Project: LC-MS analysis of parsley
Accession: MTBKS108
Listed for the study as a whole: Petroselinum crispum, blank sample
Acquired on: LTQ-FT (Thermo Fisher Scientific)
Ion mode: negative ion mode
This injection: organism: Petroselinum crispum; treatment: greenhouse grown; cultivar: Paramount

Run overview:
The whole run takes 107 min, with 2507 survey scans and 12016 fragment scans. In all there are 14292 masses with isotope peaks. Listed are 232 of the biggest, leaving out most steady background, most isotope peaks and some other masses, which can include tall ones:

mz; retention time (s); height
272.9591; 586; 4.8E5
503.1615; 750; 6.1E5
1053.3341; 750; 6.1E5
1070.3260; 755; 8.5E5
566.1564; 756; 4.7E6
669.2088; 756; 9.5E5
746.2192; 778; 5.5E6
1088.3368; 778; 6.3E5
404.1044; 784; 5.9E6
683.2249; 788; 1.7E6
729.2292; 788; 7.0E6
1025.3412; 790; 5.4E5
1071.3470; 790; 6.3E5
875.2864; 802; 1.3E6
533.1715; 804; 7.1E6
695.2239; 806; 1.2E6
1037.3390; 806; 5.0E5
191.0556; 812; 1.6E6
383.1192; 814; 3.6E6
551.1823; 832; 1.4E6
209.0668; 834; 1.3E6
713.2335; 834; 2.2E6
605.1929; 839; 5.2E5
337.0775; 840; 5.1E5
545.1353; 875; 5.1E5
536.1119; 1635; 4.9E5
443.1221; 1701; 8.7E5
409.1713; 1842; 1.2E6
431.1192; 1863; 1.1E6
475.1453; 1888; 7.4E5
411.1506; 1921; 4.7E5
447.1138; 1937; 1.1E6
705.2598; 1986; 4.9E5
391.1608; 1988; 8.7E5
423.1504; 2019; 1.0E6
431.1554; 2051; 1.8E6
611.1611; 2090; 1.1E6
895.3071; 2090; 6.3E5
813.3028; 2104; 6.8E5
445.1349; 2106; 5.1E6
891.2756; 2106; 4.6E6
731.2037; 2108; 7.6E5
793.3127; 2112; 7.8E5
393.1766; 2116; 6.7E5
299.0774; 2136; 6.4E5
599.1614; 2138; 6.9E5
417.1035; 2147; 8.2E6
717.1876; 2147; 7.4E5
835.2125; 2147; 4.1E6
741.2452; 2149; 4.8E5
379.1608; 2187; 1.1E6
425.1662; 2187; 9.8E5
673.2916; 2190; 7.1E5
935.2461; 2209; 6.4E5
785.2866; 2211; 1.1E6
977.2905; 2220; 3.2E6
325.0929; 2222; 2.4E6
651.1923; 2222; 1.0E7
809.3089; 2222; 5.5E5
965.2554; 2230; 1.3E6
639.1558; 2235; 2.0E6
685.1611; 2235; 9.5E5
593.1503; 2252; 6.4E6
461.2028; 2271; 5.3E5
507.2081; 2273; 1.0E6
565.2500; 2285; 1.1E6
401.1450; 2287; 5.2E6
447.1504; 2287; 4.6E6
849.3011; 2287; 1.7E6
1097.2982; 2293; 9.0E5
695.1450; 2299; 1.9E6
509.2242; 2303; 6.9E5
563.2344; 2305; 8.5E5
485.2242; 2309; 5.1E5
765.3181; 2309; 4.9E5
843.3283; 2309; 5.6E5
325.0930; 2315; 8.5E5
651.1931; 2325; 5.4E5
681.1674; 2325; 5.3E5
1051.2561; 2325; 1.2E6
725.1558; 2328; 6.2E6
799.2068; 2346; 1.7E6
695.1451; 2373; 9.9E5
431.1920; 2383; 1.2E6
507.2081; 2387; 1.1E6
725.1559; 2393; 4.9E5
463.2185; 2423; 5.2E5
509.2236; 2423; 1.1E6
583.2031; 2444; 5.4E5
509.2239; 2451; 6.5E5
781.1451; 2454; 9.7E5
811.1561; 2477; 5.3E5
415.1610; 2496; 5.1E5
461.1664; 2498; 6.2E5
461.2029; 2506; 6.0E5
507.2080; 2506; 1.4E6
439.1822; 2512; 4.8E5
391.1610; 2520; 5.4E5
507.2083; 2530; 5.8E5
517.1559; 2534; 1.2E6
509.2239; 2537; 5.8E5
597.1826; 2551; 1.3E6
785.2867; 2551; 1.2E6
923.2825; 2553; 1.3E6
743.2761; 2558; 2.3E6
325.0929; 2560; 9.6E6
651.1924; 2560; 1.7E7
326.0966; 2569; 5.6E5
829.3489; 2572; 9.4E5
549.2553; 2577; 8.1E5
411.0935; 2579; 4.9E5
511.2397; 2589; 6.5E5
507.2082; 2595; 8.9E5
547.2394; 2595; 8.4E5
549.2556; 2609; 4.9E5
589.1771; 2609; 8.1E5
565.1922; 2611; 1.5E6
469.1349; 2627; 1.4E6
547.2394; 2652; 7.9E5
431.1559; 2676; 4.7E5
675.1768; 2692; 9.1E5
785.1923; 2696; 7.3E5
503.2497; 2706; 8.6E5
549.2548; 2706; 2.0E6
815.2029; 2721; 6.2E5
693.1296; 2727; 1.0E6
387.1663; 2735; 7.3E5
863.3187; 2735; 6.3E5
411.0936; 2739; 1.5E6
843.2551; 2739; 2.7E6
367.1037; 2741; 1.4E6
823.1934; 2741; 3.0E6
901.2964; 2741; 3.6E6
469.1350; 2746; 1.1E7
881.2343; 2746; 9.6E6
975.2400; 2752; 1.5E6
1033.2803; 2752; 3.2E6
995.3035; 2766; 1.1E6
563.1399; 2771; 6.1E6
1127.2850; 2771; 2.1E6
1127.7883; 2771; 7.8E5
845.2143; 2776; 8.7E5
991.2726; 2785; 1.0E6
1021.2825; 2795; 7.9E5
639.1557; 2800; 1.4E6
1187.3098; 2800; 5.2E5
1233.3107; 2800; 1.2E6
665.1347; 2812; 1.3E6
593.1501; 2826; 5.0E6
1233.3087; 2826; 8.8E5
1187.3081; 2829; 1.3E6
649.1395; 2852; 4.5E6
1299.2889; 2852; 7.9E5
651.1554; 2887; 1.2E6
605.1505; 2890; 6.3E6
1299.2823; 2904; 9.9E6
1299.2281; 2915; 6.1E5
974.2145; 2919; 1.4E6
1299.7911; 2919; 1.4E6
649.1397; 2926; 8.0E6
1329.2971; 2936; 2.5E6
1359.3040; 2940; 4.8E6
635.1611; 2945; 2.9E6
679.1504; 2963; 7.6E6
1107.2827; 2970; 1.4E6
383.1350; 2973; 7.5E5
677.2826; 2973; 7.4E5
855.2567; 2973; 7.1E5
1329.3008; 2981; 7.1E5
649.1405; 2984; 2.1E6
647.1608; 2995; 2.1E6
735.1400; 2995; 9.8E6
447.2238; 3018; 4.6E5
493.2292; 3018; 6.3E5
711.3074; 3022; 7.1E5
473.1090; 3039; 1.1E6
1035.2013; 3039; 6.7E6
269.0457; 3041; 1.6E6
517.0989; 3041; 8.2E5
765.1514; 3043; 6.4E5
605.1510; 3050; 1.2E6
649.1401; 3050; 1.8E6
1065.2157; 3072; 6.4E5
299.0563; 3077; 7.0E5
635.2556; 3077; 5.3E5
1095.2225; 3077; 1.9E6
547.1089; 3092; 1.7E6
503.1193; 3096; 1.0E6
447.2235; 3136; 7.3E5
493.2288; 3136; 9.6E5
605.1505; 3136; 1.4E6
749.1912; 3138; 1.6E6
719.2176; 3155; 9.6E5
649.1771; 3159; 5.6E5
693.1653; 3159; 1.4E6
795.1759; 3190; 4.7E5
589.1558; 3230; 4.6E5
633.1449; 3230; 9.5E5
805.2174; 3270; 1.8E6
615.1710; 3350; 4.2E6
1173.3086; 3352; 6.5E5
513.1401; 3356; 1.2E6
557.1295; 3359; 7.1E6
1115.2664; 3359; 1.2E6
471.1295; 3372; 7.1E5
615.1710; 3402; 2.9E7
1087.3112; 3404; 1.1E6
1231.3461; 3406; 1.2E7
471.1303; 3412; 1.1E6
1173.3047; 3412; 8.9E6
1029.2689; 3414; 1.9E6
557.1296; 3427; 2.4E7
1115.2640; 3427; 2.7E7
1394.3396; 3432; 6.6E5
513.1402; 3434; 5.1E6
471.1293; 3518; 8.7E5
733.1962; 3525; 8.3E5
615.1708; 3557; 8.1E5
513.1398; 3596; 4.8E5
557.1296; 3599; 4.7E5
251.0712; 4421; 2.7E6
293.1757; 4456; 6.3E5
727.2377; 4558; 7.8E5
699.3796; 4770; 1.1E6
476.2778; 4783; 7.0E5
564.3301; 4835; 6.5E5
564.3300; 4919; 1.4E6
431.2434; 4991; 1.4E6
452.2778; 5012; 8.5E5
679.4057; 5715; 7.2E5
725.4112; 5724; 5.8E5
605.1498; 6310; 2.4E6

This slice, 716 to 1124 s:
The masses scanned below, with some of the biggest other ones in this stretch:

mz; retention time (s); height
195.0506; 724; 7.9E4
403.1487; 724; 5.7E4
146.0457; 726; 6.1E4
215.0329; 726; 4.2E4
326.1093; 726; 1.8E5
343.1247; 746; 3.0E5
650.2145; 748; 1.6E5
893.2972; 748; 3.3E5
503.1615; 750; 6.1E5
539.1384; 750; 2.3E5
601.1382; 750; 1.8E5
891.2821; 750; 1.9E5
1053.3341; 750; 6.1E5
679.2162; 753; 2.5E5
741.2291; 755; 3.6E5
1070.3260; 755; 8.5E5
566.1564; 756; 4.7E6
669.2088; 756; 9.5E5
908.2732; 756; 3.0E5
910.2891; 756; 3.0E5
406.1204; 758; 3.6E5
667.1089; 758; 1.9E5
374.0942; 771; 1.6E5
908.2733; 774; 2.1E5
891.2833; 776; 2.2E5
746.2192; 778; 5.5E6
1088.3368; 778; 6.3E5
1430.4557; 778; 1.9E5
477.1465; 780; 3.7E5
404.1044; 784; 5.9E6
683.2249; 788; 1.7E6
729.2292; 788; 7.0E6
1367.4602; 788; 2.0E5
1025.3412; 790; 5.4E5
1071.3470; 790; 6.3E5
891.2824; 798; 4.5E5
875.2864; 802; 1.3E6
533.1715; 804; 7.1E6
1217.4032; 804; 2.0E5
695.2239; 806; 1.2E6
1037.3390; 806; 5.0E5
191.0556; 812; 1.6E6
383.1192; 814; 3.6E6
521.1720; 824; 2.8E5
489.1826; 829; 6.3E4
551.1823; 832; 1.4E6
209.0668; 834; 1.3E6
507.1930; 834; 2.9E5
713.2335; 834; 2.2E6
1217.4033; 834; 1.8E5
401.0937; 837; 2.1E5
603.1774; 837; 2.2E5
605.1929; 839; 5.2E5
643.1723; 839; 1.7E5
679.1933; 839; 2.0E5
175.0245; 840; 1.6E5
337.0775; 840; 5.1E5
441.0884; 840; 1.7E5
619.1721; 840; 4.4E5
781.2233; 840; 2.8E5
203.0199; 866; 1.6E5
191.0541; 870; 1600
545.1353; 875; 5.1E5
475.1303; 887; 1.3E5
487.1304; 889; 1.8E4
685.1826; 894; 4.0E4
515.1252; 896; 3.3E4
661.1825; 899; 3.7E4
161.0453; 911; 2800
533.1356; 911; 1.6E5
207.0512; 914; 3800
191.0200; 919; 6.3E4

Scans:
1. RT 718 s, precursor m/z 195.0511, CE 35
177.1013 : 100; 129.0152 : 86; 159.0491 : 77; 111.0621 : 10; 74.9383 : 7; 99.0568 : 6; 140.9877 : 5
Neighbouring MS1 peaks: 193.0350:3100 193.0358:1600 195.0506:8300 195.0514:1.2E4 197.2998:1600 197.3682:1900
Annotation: Ion formula probably C6H11O7-. Some main peaks are unassigned, so the spectrum may be mixed.

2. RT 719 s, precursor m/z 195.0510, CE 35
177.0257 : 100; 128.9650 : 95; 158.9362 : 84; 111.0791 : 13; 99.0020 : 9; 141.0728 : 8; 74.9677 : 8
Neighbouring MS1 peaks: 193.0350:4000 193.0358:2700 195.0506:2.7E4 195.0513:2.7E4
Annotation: Ion formula probably C6H11O7-. Some main peaks are unassigned, so the spectrum may be mixed. The spectrum may be mixed.

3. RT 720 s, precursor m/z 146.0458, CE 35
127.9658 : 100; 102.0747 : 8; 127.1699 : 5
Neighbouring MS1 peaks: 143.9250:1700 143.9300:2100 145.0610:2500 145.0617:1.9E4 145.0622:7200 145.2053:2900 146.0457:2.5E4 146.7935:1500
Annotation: Ion formula probably C5H8NO4-. Some main peaks are unassigned, so the spectrum may be mixed.

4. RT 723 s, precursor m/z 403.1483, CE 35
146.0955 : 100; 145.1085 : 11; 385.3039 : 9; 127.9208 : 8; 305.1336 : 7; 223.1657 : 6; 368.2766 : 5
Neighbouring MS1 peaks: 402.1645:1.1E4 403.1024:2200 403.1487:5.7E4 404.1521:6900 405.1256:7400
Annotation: Unassigned.

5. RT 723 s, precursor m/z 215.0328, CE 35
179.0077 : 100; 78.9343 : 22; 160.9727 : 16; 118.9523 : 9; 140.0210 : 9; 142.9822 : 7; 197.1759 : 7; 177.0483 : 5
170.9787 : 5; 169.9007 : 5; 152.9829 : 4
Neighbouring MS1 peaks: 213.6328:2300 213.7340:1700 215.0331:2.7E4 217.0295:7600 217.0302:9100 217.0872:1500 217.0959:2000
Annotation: Ion formula probably C5H12O7P-. This scan alone may not settle the call.

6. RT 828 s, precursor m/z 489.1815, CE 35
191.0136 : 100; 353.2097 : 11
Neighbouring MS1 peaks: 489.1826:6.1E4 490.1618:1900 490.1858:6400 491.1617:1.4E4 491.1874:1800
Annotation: Ranked ion formulas (unconfirmed): C19H29N4O11- 0.09; C23H29N4O6S- 0.08.

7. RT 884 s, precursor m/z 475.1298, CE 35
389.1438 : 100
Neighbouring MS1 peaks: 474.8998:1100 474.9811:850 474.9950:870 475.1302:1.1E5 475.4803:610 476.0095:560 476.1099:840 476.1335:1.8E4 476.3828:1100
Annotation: Ranked ion formulas (unconfirmed): C29H19N2O5- 0.49.

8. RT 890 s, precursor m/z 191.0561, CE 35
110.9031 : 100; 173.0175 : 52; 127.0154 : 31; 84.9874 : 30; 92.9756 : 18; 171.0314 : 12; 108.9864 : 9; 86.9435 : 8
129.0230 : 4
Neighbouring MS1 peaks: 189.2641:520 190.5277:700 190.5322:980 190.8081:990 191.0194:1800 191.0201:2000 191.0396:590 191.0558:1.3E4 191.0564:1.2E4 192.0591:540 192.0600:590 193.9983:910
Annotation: Ion formula probably C7H11O6-. Some main peaks are unassigned, so the spectrum may be mixed. The spectrum may be mixed.

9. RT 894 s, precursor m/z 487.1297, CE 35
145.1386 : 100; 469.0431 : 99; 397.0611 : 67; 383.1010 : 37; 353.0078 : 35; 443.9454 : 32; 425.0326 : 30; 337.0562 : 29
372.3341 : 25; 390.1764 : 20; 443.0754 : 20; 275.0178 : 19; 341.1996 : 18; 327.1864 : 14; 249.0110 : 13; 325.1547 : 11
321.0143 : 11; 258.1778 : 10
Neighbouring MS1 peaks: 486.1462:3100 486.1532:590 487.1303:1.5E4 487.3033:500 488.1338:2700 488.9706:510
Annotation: Ion formula probably C17H27O16-. This ion alone may not settle the call. Some main peaks are unassigned, so the spectrum may be mixed.

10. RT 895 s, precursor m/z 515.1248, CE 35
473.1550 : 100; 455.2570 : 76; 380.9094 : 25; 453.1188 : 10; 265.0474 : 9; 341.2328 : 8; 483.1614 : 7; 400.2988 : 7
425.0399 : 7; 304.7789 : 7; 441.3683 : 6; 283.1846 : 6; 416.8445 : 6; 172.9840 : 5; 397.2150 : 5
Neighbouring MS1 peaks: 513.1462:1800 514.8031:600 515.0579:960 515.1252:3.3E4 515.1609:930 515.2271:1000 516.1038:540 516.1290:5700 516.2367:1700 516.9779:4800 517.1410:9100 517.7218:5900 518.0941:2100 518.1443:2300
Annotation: Ion formula probably C18H27O17-. This ion alone may not settle the call. Some main peaks are unassigned, so the spectrum may be mixed.

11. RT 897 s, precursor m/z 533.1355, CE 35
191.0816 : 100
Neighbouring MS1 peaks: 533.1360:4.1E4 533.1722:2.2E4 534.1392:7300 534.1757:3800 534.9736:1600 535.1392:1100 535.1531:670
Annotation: Ion formula probably C18H29O18-. This scan alone may not settle the call. Some main peaks are unassigned, so the spectrum may be mixed.

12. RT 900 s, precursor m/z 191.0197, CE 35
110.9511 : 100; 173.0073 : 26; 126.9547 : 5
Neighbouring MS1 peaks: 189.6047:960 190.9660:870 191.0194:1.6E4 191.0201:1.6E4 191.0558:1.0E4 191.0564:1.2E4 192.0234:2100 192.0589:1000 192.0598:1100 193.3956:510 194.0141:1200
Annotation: Ion formula probably C6H7O7-. This scan alone may not settle the call. Some main peaks are unassigned, so the spectrum may be mixed. The spectrum may be mixed.

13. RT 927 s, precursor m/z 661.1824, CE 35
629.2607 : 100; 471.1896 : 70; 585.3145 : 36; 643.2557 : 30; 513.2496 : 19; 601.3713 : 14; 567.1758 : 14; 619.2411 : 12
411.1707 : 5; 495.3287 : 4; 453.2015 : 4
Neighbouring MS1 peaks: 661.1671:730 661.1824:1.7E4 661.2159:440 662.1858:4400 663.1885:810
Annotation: Ion formula probably C24H37O21-. Some main peaks are unassigned, so the spectrum may be mixed.

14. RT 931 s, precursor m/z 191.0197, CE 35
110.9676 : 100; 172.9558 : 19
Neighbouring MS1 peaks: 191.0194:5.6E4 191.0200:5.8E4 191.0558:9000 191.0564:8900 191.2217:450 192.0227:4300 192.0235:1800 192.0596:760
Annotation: Ion formula probably C6H7O7-. Some main peaks are unassigned, so the spectrum may be mixed. The spectrum may be mixed.

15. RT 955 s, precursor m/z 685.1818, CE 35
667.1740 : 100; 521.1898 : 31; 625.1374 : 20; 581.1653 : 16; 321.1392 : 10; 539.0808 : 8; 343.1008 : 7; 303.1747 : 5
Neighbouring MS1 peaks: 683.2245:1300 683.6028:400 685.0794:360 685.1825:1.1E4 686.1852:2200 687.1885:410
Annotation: Ranked ion formulas (unconfirmed): C29H35FN2O14P- 0.64. If right, neutral C29H36FN2O14P, [M-H]-. Losses from the precursor: H2O to 667.1740.

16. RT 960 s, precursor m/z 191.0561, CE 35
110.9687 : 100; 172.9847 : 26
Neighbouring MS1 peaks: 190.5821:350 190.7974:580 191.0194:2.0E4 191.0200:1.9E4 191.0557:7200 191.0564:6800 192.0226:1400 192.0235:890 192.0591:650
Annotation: Ion formula probably C7H11O6-. Some main peaks are unassigned, so the spectrum may be mixed. The spectrum may be mixed.

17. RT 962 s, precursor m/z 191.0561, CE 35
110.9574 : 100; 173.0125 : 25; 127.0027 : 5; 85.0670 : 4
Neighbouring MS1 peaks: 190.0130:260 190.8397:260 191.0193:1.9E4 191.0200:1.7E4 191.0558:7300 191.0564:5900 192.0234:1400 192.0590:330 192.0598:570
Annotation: Ion formula probably C7H11O6-. Some main peaks are unassigned, so the spectrum may be mixed. The spectrum may be mixed.

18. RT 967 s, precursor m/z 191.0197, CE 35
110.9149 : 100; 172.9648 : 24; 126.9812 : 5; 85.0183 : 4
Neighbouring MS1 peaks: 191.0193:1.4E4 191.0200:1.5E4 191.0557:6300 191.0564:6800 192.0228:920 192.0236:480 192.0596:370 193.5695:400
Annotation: Reads as inorganic or metal-containing ion. The spectrum may be mixed.

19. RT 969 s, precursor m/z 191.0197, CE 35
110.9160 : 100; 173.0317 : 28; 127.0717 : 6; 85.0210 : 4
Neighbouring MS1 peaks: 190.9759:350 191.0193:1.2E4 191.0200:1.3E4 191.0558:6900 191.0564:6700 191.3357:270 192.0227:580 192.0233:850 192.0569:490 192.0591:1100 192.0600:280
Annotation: Ion formula C6H7O7-; adduct and structure open. This scan alone may not settle the call. Some main peaks are unassigned, so the spectrum may be mixed. The spectrum may be mixed.

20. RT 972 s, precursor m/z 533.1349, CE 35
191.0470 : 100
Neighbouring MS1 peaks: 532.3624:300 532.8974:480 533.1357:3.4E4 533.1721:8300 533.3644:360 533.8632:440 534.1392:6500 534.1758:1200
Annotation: Ranked ion formulas (unconfirmed): C31H21N2O7- 0.24.

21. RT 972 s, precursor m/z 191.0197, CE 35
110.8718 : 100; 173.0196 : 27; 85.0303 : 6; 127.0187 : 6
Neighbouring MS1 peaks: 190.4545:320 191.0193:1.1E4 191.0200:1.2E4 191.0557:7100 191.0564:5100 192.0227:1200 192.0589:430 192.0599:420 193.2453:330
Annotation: Ion formula probably C6H7O7-. Some main peaks are unassigned, so the spectrum may be mixed. The spectrum may be mixed.

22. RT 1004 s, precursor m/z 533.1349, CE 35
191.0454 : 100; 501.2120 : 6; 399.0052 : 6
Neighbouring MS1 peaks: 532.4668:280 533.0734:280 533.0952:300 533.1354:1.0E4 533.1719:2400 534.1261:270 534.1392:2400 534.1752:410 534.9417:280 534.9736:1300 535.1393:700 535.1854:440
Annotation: Ranked ion formulas (unconfirmed): C23H25N4O9S- 0.19.

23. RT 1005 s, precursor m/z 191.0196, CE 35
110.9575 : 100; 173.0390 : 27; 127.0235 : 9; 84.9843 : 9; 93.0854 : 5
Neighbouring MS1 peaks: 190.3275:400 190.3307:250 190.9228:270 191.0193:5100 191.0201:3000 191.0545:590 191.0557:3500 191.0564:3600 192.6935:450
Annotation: Ion formula probably C6H7O7-. This scan alone may not settle the call. Some main peaks are unassigned, so the spectrum may be mixed. The spectrum may be mixed.

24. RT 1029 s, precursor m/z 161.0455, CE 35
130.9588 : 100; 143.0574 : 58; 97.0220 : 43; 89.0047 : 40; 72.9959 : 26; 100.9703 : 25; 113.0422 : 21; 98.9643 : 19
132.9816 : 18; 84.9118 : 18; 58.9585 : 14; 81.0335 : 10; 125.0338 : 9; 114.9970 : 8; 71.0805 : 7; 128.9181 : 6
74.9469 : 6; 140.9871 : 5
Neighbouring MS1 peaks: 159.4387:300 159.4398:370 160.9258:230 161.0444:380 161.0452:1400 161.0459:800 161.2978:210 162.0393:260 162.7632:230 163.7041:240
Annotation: Ion formula probably C6H9O5-. Some main peaks are unassigned, so the spectrum may be mixed. The spectrum may be mixed.

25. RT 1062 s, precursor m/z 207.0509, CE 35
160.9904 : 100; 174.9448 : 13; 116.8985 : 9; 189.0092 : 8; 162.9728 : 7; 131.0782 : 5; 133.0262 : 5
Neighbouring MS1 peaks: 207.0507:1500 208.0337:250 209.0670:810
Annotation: Ion formula probably C7H11O7-. Some main peaks are unassigned, so the spectrum may be mixed.

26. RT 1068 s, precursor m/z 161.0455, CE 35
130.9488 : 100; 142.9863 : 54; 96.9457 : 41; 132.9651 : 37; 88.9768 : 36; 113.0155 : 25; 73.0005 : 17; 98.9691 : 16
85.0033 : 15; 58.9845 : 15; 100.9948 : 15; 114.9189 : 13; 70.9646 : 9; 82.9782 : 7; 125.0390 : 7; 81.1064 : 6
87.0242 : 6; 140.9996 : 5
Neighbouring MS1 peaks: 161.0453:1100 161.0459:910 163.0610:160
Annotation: Ion formula probably C6H9O5-. This scan alone may not settle the call. Some main peaks are unassigned, so the spectrum may be mixed.

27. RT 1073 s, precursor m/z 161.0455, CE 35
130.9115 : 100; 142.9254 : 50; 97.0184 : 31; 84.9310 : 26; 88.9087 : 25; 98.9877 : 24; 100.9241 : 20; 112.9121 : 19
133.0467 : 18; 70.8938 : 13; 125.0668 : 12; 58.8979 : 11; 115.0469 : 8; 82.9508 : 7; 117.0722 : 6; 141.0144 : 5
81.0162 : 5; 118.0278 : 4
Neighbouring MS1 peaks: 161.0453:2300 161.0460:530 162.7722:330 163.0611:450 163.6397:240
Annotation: Ion formula probably C6H9O5-. Some main peaks are unassigned, so the spectrum may be mixed.

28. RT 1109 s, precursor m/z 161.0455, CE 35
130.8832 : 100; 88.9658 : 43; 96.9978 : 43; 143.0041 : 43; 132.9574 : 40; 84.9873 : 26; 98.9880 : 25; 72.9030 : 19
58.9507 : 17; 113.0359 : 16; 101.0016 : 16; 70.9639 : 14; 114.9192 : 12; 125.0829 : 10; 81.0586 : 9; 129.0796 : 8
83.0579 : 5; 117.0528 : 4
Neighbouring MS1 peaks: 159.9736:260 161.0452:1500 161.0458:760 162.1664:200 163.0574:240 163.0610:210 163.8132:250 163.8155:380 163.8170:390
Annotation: Ion formula probably C6H9O5-. Some main peaks are unassigned, so the spectrum may be mixed.

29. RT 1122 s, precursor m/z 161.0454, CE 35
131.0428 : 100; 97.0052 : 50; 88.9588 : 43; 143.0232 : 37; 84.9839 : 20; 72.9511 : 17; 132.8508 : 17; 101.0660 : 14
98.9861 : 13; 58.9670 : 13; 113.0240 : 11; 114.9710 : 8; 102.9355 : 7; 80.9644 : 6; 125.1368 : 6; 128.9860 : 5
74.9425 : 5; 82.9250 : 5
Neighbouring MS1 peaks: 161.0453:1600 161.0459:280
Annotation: Ion formula probably C6H9O5-. This ion alone may not settle the call. Some main peaks are unassigned, so the spectrum may be mixed.

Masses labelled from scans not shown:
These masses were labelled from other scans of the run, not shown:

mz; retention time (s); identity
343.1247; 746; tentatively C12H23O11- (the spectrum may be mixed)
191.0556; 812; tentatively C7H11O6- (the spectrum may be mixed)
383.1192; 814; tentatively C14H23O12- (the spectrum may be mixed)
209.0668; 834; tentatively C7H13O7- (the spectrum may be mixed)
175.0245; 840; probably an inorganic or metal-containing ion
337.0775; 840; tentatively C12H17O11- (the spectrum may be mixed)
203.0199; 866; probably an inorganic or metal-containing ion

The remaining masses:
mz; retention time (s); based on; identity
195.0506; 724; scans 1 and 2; tentatively C6H11O7- (the spectrum may be mixed)
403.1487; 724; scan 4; not assigned
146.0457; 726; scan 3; tentatively C5H8NO4- (the spectrum may be mixed)
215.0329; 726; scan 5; tentatively C5H12O7P-
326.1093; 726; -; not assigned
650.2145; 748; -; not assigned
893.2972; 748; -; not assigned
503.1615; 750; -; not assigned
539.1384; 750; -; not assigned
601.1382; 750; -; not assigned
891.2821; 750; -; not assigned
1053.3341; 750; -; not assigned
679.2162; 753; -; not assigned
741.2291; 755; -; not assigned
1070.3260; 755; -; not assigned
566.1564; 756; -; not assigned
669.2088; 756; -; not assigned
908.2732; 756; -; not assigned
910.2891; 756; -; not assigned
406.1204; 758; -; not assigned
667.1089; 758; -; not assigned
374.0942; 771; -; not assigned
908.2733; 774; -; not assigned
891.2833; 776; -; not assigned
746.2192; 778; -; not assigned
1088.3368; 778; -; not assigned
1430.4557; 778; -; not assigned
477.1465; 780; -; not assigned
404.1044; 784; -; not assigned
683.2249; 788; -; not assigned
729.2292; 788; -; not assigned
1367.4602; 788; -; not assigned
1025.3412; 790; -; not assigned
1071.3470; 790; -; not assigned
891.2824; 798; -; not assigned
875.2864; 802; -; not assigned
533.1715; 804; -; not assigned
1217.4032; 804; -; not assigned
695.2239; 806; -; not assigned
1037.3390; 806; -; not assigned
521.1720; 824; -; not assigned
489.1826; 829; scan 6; not assigned
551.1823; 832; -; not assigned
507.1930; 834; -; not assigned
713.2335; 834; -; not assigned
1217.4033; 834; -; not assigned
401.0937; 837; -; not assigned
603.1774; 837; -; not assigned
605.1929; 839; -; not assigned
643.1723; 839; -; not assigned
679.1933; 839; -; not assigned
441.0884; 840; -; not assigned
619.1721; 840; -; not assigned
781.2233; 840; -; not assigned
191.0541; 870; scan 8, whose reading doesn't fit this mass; not assigned
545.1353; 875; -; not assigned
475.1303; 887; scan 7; not assigned
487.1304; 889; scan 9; tentatively C17H27O16- (the spectrum may be mixed)
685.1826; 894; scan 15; not assigned
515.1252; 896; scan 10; tentatively C18H27O17- (the spectrum may be mixed)
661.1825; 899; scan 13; tentatively C24H37O21- (the spectrum may be mixed)
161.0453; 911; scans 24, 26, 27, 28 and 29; tentatively C6H9O5- (the spectrum may be mixed)
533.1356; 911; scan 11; tentatively C18H29O18- (the spectrum may be mixed)
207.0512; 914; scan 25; tentatively C7H11O7- (the spectrum may be mixed)
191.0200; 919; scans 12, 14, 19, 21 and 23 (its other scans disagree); tentatively C6H7O7- (the spectrum may be mixed)